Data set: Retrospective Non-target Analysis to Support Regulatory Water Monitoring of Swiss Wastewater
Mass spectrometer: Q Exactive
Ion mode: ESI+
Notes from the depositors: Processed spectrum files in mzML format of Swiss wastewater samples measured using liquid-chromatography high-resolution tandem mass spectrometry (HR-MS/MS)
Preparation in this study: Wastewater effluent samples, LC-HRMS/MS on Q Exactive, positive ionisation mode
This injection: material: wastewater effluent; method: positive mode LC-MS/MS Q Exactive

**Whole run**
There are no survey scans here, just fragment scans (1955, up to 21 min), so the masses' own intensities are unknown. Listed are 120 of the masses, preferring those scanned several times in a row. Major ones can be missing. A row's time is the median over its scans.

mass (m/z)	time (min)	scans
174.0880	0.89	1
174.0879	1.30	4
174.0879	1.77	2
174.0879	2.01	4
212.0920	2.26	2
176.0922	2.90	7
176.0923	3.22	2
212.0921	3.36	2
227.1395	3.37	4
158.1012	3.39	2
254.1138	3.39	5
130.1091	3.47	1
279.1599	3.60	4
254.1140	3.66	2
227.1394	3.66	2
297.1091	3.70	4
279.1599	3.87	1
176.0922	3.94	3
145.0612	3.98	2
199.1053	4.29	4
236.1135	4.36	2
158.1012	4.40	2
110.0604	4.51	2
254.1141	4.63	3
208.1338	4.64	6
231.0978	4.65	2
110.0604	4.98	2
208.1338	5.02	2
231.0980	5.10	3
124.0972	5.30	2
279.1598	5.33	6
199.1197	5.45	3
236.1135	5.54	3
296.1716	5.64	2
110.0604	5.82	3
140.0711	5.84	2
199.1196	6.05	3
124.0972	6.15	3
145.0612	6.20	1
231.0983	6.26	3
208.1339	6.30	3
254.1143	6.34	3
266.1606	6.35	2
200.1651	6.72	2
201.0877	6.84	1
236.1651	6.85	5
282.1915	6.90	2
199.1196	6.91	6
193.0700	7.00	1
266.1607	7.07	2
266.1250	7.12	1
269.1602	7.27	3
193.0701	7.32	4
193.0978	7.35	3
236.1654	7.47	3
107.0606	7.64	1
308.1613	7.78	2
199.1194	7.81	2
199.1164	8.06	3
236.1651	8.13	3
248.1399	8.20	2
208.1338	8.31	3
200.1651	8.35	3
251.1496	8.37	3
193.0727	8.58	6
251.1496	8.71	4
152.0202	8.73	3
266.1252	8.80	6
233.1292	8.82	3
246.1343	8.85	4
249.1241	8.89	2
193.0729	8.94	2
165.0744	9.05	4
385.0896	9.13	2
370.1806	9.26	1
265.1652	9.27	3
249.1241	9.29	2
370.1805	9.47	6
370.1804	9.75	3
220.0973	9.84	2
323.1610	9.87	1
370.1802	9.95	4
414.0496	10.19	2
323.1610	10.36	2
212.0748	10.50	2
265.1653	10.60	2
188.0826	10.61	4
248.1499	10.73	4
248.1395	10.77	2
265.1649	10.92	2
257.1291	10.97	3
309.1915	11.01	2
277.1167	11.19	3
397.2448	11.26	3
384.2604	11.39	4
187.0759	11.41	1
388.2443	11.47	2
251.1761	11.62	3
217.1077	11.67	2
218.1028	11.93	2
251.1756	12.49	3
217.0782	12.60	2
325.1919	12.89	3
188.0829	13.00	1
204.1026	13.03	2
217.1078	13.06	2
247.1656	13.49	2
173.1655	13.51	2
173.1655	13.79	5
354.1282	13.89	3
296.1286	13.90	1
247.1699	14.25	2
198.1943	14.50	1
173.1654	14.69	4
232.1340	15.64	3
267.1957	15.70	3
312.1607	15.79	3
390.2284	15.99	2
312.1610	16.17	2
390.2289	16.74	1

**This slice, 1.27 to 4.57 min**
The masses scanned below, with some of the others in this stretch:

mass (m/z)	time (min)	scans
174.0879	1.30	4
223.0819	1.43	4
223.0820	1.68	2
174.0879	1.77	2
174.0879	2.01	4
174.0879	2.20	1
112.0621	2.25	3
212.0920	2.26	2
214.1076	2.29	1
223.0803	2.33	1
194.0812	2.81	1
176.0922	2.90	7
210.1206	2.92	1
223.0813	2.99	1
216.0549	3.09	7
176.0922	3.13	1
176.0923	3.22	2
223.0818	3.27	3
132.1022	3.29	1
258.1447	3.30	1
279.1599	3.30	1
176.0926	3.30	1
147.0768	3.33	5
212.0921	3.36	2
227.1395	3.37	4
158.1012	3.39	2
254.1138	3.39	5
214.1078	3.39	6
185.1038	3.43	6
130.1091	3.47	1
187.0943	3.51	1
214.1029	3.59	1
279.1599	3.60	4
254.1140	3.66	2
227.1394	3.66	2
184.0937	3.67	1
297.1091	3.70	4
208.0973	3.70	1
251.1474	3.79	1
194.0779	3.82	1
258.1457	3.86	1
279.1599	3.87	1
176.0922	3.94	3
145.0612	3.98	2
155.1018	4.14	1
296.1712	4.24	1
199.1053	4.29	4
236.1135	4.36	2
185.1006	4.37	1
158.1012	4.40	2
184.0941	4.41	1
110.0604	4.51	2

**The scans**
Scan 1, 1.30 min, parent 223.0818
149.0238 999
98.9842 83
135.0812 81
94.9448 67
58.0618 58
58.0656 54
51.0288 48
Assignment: Low-mass fragments fit 58.0656 C3H8N+. No formula scored well. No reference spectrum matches.

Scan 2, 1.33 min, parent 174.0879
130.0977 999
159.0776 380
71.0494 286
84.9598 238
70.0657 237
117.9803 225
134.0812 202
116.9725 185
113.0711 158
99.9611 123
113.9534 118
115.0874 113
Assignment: Best ion formula, uncertain: C6H12N3O3+.
Chance of each structure for C6H11N3O3 [M+H]+: 0.33 2-oxoarginine, N=C(N)NCCCC(=O)C(=O)O | 0.67 none of these
Annotated peaks: 70.0657 C4H8N+ (C2H4N2O3 lost) | 71.0494 C4H7O+ (C2H5N3O2 lost) | 113.0711 C5H9N2O+ (CH3NO2 lost) | 115.0874 C5H11N2O+ (CHNO2 lost) | 130.0977 C5H12N3O+ (CO2 lost) | 134.0812 C5H12NO3+ (CN2 lost)

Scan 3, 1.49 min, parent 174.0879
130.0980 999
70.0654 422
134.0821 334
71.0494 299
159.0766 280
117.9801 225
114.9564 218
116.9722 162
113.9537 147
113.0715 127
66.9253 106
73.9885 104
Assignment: Best ion formula, uncertain: C6H12N3O3+.
Chance of each structure for C6H11N3O3 [M+H]+: 0.33 2-oxoarginine, N=C(N)NCCCC(=O)C(=O)O | 0.67 none of these
Annotated peaks: 70.0654 C4H8N+ (C2H4N2O3 lost) | 71.0494 C4H7O+ (C2H5N3O2 lost) | 73.9885 CNO3+ (C5H12N2 lost) | 113.0715 C5H9N2O+ (CH3NO2 lost) | 130.0980 C5H12N3O+ (CO2 lost) | 134.0821 C5H12NO3+ (CN2 lost)

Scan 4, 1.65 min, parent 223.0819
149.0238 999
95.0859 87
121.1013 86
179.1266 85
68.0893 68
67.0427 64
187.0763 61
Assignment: No formula scored well. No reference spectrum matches.

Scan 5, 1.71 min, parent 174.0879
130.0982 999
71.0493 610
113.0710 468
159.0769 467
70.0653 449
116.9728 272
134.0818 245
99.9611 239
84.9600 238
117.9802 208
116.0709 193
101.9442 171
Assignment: Best ion formula, uncertain: C6H12N3O3+.
Chance of each structure for C6H11N3O3 [M+H]+: 0.33 2-oxoarginine, N=C(N)NCCCC(=O)C(=O)O | 0.67 none of these
Annotated peaks: 70.0653 C4H8N+ (C2H4N2O3 lost) | 71.0493 C4H7O+ (C2H5N3O2 lost) | 113.0710 C5H9N2O+ (CH3NO2 lost) | 116.0709 C5H10NO2+ (CH2N2O lost) | 130.0982 C5H12N3O+ (CO2 lost) | 134.0818 C5H12NO3+ (CN2 lost)

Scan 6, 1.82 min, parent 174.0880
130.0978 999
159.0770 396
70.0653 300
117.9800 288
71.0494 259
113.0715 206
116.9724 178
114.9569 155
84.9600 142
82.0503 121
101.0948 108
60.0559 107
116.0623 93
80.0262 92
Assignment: Best ion formula, uncertain: C6H12N3O3+.
Chance of each structure for C6H11N3O3 [M+H]+: 0.33 2-oxoarginine, N=C(N)NCCCC(=O)C(=O)O | 0.67 none of these
Annotated peaks: 70.0653 C4H8N+ (C2H4N2O3 lost) | 71.0494 C4H7O+ (C2H5N3O2 lost) | 113.0715 C5H9N2O+ (CH3NO2 lost) | 130.0978 C5H12N3O+ (CO2 lost)

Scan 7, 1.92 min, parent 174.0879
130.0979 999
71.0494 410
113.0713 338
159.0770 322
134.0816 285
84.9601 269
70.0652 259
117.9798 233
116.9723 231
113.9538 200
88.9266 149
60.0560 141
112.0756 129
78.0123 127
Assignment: Best ion formula, uncertain: C6H12N3O3+.
Chance of each structure for C6H11N3O3 [M+H]+: 0.33 2-oxoarginine, N=C(N)NCCCC(=O)C(=O)O | 0.67 none of these
Annotated peaks: 70.0652 C4H8N+ (C2H4N2O3 lost) | 71.0494 C4H7O+ (C2H5N3O2 lost) | 113.0713 C5H9N2O+ (CH3NO2 lost) | 130.0979 C5H12N3O+ (CO2 lost) | 134.0816 C5H12NO3+ (CN2 lost)

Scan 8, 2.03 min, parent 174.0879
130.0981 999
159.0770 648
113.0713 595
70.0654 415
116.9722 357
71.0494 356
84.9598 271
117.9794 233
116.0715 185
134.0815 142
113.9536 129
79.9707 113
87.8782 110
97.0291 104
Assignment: Best ion formula, uncertain: C6H12N3O3+.
Chance of each structure for C6H11N3O3 [M+H]+: 0.33 2-oxoarginine, N=C(N)NCCCC(=O)C(=O)O | 0.67 none of these
Annotated peaks: 70.0654 C4H8N+ (C2H4N2O3 lost) | 71.0494 C4H7O+ (C2H5N3O2 lost) | 97.0291 C5H5O2+ (CH7N3O lost) | 113.0713 C5H9N2O+ (CH3NO2 lost) | 116.0715 C5H10NO2+ (CH2N2O lost) | 130.0981 C5H12N3O+ (CO2 lost) | 134.0815 C5H12NO3+ (CN2 lost)

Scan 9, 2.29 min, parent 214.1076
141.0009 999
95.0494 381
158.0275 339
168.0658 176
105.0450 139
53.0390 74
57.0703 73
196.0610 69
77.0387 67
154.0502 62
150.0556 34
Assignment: Precursor loses C2H6O to 168.0658. Low-mass fragments fit 168.0658 C8H10NO3+, 154.0502 C7H8NO3+, 105.0450 C6H5N2+, 95.0494 C6H7O+, 77.0387 C6H5+, 57.0703 C4H9+, 53.0390 C4H5+. No formula scored well. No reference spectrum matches.

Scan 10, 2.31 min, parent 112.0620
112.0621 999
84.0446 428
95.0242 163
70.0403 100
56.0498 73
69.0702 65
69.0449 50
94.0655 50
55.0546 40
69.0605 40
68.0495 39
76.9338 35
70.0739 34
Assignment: Composition C3H6N5+; not identified further.

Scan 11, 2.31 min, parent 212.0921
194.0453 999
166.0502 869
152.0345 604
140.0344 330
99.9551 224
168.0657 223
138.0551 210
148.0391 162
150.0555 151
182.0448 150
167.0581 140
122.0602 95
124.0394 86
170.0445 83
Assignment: Composition C10H14NO4+; not identified further.
Annotated peaks: 122.0602 C7H8NO+ (C3H6O3 lost) | 124.0394 C6H6NO2+ (C4H8O2 lost) | 138.0551 C7H8NO2+ (C3H6O2 lost) | 140.0344 C6H6NO3+ (C4H8O lost) | 148.0391 C8H6NO2+ | 150.0555 C8H8NO2+ (C2H6O2 lost) | 152.0345 C7H6NO3+ (C3H8O lost) | 166.0502 C8H8NO3+ (C2H6O lost) | 167.0581 C8H9NO3+• | 168.0657 C8H10NO3+ (C2H4O lost) | 170.0445 C7H8NO4+ (C3H6 lost) | 182.0448 C8H8NO4+ (C2H6 lost)

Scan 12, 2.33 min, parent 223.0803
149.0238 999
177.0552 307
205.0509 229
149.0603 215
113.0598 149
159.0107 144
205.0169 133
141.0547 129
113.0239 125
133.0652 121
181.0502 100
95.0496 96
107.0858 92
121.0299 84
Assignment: Low-mass fragments fit 113.0598 C6H9O2+, 107.0858 C8H11+, 95.0496 C6H7O+. No formula scored well. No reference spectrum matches.

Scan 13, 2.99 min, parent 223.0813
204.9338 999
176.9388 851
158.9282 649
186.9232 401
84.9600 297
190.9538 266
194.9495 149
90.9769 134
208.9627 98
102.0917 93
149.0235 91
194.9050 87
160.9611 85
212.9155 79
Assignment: Reads as inorganic or metal-containing ion. This scan alone may not settle the call.

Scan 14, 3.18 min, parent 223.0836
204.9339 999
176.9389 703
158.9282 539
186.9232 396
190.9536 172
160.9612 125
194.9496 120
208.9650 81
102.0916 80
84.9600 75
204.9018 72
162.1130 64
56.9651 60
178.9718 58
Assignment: Reads as inorganic or metal-containing ion.

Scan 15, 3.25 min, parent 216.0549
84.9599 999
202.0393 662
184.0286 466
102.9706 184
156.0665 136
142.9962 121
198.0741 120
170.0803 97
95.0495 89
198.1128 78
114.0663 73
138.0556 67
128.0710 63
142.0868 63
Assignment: Probably not a sample metabolite as such: calcium adduct ion, CaC7H14NO4+.

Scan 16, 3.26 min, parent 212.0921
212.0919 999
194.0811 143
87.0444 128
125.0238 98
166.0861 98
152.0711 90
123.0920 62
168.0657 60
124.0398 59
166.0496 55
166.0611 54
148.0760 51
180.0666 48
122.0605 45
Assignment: C10H14NO4+; most likely C10H13NO4 as [M+H]+. No structure assigned.
Chance of each structure for C10H13NO4 [M+H]+: 0.19 3-hydroxy-2-(4-hydroxyanilino)butanoic acid, CC(O)C(Nc1ccc(O)cc1)C(=O)O | 0.08 CC(CO)Nc1c(O)cccc1C(=O)O | 0.04 CC(O)CNc1c(O)cccc1C(=O)O | 0.69 none of these
Annotated peaks: 87.0444 C4H7O2+ (C6H7NO2 lost) | 122.0605 C7H8NO+ (C3H6O3 lost) | 124.0398 C6H6NO2+ (C4H8O2 lost) | 125.0238 C6H5O3+ (C4H9NO lost) | 148.0760 C9H10NO+ (CH2O2 + H2O lost) | 152.0711 C8H10NO2+ (C2H4O2 lost) | 166.0496 C8H8NO3+ (C2H6O lost) | 166.0861 C9H12NO2+ (CH2O2 lost) | 168.0657 C8H10NO3+ (C2H4O lost) | 180.0666 C9H10NO3+ (CH4O lost) | 194.0811 C10H12NO3+ (H2O lost) | 212.0919 C10H14NO4+ (precursor)

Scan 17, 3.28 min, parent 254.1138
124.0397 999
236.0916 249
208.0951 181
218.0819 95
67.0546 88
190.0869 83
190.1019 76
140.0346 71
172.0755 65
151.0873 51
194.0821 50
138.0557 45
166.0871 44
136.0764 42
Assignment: Low-mass fragments fit 151.0873 C8H11N2O+, 140.0346 C6H6NO3+, 124.0397 C6H6NO2+, 67.0546 C5H7+. Candidate ion formulas, none certain: C11H16N3O4+, score 0.11. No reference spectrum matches.

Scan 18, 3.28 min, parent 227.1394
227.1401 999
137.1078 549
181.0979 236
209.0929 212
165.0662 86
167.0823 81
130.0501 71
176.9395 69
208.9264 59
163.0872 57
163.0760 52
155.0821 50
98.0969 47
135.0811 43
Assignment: Best ion formula, uncertain: C11H19N2O3+. Another ion of the same compound would help confirm this.
Annotated peaks: 98.0969 C6H12N+ (C5H7NO3 lost) | 130.0501 C5H8NO3+ (C6H11N lost) | 135.0811 C9H11O+ (C2H8N2O2 lost) | 137.1078 C8H13N2+ (C3H6O3 lost) | 155.0821 C7H11N2O2+ (C4H8O lost) | 163.0760 C10H11O2+ | 163.0872 C9H11N2O+ | 165.0662 C8H9N2O2+ | 167.0823 C8H11N2O2+ (C3H8O lost) | 181.0979 C9H13N2O2+ (C2H6O lost) | 227.1401 C11H19N2O3+ (precursor)

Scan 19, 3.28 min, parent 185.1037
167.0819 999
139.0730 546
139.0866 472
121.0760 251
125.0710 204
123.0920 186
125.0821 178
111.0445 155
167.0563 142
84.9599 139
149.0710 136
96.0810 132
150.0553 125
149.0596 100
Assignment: Best ion formula, uncertain: C7H13N4O2+.

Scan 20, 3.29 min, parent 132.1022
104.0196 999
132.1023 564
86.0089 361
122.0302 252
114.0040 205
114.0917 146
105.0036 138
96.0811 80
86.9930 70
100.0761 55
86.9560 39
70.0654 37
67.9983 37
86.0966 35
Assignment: C6H14NO2+; most likely C6H13NO2 as [M+H]+. No structure assigned. Some main peaks are unassigned, so the spectrum may be mixed.

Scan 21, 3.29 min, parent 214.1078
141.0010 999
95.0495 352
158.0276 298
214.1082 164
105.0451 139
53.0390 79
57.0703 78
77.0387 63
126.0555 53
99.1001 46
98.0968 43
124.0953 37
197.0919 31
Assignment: Best ion formula, uncertain: C10H16NO4+. This spectrum alone may not be enough to confirm it. Some main peaks are unassigned, so the spectrum may be mixed.

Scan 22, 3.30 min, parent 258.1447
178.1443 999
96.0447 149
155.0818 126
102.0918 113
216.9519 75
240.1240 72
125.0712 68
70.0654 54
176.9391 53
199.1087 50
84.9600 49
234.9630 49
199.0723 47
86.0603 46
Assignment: Low-mass fragments fit 155.0818 C7H11N2O2+, 125.0712 C6H9N2O+, 102.0918 C5H12NO+, 96.0447 C5H6NO+, 70.0654 C4H8N+. No formula scored well. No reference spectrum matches.

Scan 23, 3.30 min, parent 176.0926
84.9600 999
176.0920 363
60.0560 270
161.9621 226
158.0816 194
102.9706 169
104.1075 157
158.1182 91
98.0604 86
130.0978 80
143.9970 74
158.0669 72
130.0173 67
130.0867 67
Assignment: C7H14NO4+; most likely C7H13NO4 as [M+H]+. No structure assigned.

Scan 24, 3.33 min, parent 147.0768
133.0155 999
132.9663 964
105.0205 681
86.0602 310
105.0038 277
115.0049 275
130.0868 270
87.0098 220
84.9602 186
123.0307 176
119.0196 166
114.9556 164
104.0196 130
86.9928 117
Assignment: Composition C5H11N2O3+; not identified further. This scan alone may not settle the call. Some main peaks are unassigned, so the spectrum may be mixed.

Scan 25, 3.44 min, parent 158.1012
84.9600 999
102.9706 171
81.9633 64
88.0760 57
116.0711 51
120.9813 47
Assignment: No formula scored well. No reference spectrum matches.

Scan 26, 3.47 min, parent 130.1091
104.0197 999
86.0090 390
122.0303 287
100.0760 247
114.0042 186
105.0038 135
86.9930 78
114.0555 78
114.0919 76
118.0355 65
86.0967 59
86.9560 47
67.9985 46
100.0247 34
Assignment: Best ion formula, uncertain: C4H12N5+. This spectrum alone may not be enough to confirm it. Some main peaks are unassigned, so the spectrum may be mixed.

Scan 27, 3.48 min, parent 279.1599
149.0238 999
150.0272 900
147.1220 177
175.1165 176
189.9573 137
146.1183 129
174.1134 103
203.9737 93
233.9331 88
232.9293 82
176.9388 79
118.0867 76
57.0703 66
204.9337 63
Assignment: [M+H]+ of C16H22O4; a weak lead is Dibutyl phthalate, CCCCOC(=O)c1ccccc1C(=O)OCCCC or something close to it. Some main peaks are unassigned, so the spectrum may be mixed.

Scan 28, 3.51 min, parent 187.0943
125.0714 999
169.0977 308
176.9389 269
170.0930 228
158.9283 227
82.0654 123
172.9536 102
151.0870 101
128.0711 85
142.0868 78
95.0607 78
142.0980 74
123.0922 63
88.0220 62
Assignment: Low-mass fragments fit 170.0930 C7H12N3O2+, 142.0980 C6H12N3O+, 142.0868 C7H12NO2+, 128.0711 C6H10NO2+, 125.0714 C6H9N2O+, 123.0922 C7H11N2+, 95.0607 C5H7N2+, 82.0654 C5H8N+. No formula scored well. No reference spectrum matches.

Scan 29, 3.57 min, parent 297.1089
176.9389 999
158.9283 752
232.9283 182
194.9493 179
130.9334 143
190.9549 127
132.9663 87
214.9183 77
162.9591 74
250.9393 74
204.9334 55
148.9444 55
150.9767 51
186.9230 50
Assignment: Reads as inorganic or metal-containing ion.

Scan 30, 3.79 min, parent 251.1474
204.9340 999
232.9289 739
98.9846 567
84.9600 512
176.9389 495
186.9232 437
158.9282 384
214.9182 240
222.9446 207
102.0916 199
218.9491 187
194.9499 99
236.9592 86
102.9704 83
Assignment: Reads as inorganic or metal-containing ion.

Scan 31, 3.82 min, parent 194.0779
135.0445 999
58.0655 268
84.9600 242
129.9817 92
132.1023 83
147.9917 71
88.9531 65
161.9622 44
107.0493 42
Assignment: Low-mass fragments fit 58.0655 C3H8N+. No formula scored well. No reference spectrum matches.

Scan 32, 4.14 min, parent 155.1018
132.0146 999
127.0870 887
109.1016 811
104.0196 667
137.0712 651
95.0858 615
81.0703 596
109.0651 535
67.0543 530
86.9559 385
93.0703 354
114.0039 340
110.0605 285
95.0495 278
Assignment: No formula scored well. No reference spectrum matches.

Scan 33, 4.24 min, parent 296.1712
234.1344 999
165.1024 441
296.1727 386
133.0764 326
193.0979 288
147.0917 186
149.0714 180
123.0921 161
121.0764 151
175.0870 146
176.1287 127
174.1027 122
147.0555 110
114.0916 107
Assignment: Composition C12H26NO7+; not identified further. This scan alone may not settle the call. Some main peaks are unassigned, so the spectrum may be mixed.

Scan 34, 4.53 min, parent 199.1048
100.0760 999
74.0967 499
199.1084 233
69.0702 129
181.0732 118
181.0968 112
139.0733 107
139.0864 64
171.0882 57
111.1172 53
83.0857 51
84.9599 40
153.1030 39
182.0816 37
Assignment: Low-mass fragments fit 100.0760 C5H10NO+, 74.0967 C4H12N+, 69.0702 C5H9+. No formula scored well. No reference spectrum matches.

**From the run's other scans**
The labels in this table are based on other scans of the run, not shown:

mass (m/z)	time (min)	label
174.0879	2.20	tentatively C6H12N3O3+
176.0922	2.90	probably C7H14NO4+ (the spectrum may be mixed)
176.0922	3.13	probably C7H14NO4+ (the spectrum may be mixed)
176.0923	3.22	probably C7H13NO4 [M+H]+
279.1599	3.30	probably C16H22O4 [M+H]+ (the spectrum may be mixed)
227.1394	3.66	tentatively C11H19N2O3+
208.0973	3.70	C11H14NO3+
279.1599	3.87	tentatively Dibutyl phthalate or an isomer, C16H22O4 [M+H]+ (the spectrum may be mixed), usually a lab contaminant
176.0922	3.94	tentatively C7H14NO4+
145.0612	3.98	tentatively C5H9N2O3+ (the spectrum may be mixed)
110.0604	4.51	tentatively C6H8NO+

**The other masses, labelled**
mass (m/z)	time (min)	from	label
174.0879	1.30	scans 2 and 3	tentatively C6H12N3O3+
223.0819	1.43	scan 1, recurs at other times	not assigned (perhaps background, or a peak's tail)
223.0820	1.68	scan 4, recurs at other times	not assigned (perhaps background, or a peak's tail)
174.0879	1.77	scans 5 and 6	tentatively C6H12N3O3+
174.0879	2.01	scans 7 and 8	tentatively C6H12N3O3+
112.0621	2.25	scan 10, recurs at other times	probably C3H6N5+ (perhaps background, or a peak's tail)
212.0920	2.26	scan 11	C10H14NO4+
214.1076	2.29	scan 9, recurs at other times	not assigned (perhaps background, or a peak's tail)
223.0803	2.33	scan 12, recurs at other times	not assigned (perhaps background, or a peak's tail)
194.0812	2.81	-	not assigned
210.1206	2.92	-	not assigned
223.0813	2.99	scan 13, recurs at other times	probably an inorganic or metal-containing ion (perhaps background, or a peak's tail)
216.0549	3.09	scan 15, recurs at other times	probably a calcium adduct ion (perhaps background, or a peak's tail)
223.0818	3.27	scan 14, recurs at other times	probably an inorganic or metal-containing ion (perhaps background, or a peak's tail)
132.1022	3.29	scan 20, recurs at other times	probably C6H13NO2 [M+H]+ (the spectrum may be mixed) (perhaps background, or a peak's tail)
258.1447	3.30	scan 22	not assigned
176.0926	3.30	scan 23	probably C7H13NO4 [M+H]+
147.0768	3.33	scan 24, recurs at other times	probably C5H11N2O3+ (the spectrum may be mixed) (perhaps background, or a peak's tail)
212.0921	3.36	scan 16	probably C10H13NO4 [M+H]+
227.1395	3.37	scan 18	tentatively C11H19N2O3+
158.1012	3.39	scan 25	not assigned
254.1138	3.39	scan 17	not assigned
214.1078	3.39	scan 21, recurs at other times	tentatively C10H16NO4+ (the spectrum may be mixed) (perhaps background, or a peak's tail)
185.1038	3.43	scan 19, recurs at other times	tentatively C7H13N4O2+ (perhaps background, or a peak's tail)
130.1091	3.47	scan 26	tentatively C4H12N5+ (the spectrum may be mixed)
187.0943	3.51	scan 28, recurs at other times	not assigned (perhaps background, or a peak's tail)
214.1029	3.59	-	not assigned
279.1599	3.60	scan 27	tentatively Dibutyl phthalate or an isomer, C16H22O4 [M+H]+ (the spectrum may be mixed), usually a lab contaminant
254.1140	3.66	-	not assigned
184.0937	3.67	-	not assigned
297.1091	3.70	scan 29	probably an inorganic or metal-containing ion
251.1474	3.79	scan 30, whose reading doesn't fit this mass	not assigned
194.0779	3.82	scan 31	not assigned
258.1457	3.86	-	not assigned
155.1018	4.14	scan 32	not assigned
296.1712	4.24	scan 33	probably C12H26NO7+ (the spectrum may be mixed)
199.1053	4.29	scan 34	not assigned
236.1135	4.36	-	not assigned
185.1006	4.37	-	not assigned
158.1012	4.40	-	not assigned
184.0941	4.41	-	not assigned